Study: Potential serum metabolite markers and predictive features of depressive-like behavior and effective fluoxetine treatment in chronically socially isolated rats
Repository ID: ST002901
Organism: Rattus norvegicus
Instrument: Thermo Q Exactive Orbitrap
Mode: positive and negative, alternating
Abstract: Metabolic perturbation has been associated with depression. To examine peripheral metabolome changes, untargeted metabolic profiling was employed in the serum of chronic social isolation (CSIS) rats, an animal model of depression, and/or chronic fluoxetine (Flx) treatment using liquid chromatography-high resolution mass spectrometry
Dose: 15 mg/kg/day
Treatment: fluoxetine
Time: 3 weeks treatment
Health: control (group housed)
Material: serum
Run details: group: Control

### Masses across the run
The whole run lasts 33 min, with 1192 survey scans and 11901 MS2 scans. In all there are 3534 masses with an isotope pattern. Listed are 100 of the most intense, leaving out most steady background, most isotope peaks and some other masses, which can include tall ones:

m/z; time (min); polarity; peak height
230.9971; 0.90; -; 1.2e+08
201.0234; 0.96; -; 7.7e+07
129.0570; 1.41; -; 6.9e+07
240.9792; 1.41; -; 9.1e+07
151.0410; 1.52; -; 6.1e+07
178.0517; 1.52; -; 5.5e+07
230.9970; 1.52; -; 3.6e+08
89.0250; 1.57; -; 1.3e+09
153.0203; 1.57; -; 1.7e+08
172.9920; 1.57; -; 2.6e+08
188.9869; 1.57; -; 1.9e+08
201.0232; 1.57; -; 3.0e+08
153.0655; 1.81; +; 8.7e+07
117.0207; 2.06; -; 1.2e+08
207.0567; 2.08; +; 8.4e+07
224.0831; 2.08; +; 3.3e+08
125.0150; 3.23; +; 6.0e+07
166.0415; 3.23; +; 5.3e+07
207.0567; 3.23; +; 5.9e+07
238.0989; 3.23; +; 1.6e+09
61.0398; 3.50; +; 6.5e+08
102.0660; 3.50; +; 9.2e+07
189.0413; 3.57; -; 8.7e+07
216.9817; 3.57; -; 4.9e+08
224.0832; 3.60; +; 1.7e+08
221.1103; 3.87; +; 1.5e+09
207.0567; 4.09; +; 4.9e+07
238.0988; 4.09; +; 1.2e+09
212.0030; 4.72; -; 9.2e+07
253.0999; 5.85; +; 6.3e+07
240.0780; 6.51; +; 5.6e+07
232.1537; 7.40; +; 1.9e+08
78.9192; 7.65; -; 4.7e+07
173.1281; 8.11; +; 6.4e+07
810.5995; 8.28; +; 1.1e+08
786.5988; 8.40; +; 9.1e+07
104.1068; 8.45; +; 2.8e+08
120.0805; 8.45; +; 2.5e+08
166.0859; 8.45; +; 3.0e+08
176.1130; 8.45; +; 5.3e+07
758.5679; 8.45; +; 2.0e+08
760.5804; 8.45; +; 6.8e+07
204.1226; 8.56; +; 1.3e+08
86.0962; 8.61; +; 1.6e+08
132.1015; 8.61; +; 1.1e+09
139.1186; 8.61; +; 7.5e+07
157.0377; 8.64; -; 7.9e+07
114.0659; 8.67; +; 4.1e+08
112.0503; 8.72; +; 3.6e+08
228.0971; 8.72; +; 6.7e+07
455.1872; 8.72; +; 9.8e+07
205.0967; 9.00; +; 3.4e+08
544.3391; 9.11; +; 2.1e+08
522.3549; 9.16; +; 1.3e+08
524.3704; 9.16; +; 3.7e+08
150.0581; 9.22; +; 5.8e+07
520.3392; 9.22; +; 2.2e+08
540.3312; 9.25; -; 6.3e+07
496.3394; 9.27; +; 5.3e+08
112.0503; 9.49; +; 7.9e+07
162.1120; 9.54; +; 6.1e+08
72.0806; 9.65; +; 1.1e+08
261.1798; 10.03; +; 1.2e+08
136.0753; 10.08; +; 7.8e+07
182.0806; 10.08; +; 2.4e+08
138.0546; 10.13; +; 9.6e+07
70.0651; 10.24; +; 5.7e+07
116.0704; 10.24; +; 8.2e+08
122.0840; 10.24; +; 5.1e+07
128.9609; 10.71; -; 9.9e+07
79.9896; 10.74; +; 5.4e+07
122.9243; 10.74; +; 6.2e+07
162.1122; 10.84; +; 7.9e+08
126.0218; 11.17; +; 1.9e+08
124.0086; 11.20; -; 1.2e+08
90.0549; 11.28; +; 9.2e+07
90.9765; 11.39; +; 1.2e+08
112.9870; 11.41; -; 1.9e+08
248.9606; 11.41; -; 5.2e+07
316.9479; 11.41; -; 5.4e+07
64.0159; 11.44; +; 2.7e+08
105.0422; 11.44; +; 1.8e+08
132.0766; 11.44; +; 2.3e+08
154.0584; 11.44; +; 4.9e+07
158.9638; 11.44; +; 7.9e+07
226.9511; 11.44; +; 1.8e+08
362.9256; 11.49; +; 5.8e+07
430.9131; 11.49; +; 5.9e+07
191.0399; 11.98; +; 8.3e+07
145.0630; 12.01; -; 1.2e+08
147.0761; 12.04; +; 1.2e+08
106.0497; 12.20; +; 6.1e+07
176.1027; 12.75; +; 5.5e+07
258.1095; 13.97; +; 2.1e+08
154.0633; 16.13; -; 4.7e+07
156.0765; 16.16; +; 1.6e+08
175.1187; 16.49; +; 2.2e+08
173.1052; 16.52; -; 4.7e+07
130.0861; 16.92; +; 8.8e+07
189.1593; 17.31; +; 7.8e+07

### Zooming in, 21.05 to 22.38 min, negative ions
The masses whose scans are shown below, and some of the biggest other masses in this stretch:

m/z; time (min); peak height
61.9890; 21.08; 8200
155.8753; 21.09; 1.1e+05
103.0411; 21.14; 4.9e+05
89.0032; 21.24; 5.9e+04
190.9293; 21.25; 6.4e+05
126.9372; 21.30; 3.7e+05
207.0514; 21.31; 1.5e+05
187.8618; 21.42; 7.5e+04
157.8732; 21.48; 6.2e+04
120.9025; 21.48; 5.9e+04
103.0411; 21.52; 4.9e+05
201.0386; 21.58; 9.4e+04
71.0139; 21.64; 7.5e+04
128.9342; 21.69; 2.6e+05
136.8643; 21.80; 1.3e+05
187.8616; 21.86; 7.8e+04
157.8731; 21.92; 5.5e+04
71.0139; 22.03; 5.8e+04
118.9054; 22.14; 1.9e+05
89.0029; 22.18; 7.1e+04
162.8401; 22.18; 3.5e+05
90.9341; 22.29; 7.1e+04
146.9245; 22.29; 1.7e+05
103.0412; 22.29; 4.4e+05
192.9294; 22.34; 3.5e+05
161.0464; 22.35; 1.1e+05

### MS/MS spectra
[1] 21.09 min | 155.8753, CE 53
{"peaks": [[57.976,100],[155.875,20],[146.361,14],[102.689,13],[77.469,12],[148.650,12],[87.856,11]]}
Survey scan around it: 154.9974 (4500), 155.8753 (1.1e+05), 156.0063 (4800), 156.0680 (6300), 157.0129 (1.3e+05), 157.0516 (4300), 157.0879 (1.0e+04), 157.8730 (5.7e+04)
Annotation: Reads as inorganic or metal-containing ion. A better scan would help confirm this. Confidence 0.78.

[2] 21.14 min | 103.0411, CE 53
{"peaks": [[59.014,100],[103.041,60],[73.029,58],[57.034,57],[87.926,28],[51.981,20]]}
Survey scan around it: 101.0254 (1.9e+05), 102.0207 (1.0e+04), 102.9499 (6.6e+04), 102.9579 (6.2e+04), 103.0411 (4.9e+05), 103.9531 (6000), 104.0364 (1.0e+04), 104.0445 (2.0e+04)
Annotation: Formula: undetermined. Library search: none.

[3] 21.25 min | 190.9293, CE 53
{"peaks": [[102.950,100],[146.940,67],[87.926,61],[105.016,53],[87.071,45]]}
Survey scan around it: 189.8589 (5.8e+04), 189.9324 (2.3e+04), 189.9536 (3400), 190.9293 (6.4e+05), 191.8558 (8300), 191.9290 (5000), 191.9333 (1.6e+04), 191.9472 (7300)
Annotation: Reads as inorganic or metal-containing ion. Confidence 0.65.

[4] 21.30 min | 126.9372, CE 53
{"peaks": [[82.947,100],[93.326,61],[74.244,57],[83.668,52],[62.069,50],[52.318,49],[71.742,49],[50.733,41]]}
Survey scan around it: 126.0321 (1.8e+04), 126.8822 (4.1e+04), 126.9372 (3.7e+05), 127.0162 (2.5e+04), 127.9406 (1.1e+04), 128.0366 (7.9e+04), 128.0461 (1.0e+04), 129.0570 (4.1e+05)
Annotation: Reads as inorganic or metal-containing ion. A better scan would help confirm this. Confidence 0.76.

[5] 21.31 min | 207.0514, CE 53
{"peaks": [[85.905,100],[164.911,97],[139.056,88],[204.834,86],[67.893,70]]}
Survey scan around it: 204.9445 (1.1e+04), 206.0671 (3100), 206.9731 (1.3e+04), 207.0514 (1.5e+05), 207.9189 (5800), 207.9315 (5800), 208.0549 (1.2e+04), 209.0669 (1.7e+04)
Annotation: Ion formula probably C8H7N4O3-. This ion alone may not settle the call. Much of the strong signal is not assigned to this ion.

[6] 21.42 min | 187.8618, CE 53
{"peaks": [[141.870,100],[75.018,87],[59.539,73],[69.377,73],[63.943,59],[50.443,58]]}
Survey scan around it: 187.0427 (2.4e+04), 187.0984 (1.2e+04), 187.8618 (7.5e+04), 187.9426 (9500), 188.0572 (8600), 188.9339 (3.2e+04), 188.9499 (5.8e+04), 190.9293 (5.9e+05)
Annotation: Reads as inorganic or metal-containing ion. A better scan would help confirm this. Confidence 0.78.

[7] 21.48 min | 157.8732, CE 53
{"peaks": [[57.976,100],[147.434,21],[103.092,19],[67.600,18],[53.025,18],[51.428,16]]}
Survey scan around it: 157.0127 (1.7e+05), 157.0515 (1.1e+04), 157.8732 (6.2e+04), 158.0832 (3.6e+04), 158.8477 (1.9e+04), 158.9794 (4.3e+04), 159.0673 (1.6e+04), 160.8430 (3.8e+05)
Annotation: Reads as inorganic or metal-containing ion. A better scan would help confirm this. Confidence 0.78.

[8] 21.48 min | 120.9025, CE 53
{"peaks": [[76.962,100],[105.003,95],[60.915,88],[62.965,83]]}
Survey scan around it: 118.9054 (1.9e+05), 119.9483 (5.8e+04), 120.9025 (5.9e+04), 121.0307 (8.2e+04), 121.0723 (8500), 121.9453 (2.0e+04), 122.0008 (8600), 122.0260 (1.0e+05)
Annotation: Reads as inorganic or metal-containing ion. Confidence 0.65. The spectrum may be mixed.

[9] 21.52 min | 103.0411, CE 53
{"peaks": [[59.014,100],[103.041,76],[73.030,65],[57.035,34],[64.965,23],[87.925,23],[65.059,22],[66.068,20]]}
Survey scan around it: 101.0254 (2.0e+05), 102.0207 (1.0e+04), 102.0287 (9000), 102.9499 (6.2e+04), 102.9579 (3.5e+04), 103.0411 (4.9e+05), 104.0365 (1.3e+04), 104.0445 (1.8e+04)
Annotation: Formula: undetermined. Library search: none.

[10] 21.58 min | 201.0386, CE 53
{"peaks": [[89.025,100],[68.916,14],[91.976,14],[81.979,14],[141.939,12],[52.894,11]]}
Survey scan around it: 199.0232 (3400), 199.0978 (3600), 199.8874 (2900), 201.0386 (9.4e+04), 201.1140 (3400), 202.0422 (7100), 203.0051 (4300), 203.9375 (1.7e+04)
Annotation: Reads as inorganic or metal-containing ion. Confidence 0.65.

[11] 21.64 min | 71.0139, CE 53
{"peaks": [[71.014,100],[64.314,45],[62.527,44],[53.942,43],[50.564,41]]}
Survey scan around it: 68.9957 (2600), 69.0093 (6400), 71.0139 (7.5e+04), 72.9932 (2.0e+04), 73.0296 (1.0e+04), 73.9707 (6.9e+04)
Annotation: Ion formula probably C3H3O2-. This ion alone may not settle the call. Much of the strong signal is not assigned to this ion.

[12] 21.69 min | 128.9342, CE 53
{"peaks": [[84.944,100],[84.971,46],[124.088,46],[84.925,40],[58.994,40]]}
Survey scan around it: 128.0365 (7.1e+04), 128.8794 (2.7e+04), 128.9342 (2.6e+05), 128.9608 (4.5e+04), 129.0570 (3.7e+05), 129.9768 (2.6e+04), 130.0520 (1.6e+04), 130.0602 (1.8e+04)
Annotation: Reads as inorganic or metal-containing ion. Confidence 0.65. The spectrum may be mixed.

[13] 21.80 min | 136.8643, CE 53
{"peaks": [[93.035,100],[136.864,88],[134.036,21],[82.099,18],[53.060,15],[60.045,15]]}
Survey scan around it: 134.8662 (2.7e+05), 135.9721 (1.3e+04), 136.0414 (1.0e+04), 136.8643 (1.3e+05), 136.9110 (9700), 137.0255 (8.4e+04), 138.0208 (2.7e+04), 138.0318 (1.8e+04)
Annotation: Formula: undetermined. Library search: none.

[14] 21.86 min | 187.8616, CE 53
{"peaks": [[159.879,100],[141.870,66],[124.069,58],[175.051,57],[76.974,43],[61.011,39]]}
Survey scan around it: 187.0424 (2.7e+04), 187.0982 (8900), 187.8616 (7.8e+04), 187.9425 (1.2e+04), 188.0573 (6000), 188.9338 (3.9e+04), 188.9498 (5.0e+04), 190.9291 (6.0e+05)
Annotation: Reads as inorganic or metal-containing ion. A better scan would help confirm this. Confidence 0.78.

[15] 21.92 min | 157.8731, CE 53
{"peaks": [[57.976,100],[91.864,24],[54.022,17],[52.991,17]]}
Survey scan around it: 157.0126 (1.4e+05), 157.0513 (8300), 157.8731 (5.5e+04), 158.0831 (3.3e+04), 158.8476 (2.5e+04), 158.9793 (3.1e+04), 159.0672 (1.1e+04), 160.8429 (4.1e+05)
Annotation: Reads as inorganic or metal-containing ion. Confidence 0.65.

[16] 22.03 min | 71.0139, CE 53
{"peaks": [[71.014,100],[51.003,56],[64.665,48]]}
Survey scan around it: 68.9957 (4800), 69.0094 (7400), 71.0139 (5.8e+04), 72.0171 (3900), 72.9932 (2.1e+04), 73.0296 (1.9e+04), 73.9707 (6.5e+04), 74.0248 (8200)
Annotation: Ion formula probably C3H3O2-. This ion alone may not settle the call. Much of the strong signal is not assigned to this ion.

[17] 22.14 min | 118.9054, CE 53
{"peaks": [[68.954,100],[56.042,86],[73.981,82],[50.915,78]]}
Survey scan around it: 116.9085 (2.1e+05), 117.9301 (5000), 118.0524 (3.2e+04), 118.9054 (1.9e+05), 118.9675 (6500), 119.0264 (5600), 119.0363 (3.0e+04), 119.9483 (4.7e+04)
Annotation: Reads as inorganic or metal-containing ion. Confidence 0.65.

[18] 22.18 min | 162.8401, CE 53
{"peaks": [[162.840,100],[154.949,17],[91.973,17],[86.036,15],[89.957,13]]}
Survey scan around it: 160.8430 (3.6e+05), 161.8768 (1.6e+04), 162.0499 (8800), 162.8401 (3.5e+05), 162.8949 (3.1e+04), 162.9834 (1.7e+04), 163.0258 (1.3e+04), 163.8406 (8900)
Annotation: Reads as inorganic or metal-containing ion. Confidence 0.65.

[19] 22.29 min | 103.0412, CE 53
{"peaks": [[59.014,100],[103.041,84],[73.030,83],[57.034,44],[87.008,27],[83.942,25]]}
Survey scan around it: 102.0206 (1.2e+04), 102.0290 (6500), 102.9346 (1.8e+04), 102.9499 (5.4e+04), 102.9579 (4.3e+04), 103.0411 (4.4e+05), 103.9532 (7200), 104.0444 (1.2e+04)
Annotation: Formula: undetermined. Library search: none.

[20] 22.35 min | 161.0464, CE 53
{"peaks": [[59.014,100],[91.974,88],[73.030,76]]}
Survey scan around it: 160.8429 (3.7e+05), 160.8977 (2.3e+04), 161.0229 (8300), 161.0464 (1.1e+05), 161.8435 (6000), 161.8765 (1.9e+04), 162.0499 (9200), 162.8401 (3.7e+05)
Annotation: Ion formula probably C6H9O5-. Confidence 0.60. The spectrum may be mixed.
Assigned peaks:
  m/z 73.030 C3H5O2-
  m/z 59.014 C2H3O2-

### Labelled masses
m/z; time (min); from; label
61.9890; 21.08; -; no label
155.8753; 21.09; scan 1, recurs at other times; probably an inorganic or metal-containing ion (perhaps background, or a peak's tail)
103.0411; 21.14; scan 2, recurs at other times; no label (perhaps background, or a peak's tail)
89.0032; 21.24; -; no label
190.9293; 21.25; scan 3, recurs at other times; probably an inorganic or metal-containing ion (perhaps background, or a peak's tail)
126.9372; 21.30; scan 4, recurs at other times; probably an inorganic or metal-containing ion (perhaps background, or a peak's tail)
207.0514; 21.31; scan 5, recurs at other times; tentatively C8H7N4O3- (the spectrum may be mixed) (perhaps background, or a peak's tail)
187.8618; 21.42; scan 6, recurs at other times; probably an inorganic or metal-containing ion (perhaps background, or a peak's tail)
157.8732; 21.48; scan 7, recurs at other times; probably an inorganic or metal-containing ion (perhaps background, or a peak's tail)
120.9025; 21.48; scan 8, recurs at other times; probably an inorganic or metal-containing ion (perhaps background, or a peak's tail)
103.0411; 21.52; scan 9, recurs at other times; no label (perhaps background, or a peak's tail)
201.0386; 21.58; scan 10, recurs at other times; probably an inorganic or metal-containing ion (perhaps background, or a peak's tail)
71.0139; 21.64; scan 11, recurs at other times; tentatively C3H3O2- (the spectrum may be mixed) (perhaps background, or a peak's tail)
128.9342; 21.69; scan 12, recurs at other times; probably an inorganic or metal-containing ion (perhaps background, or a peak's tail)
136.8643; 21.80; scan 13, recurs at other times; no label (perhaps background, or a peak's tail)
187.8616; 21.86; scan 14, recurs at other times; probably an inorganic or metal-containing ion (perhaps background, or a peak's tail)
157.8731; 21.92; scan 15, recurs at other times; probably an inorganic or metal-containing ion (perhaps background, or a peak's tail)
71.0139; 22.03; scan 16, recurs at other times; tentatively C3H3O2- (the spectrum may be mixed) (perhaps background, or a peak's tail)
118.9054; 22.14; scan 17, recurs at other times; probably an inorganic or metal-containing ion (perhaps background, or a peak's tail)
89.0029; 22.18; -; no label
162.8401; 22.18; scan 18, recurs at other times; probably an inorganic or metal-containing ion (perhaps background, or a peak's tail)
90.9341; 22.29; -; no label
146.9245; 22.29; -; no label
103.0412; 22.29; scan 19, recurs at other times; no label (perhaps background, or a peak's tail)
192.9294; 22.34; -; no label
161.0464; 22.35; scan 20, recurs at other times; tentatively C6H9O5- (the spectrum may be mixed) (perhaps background, or a peak's tail)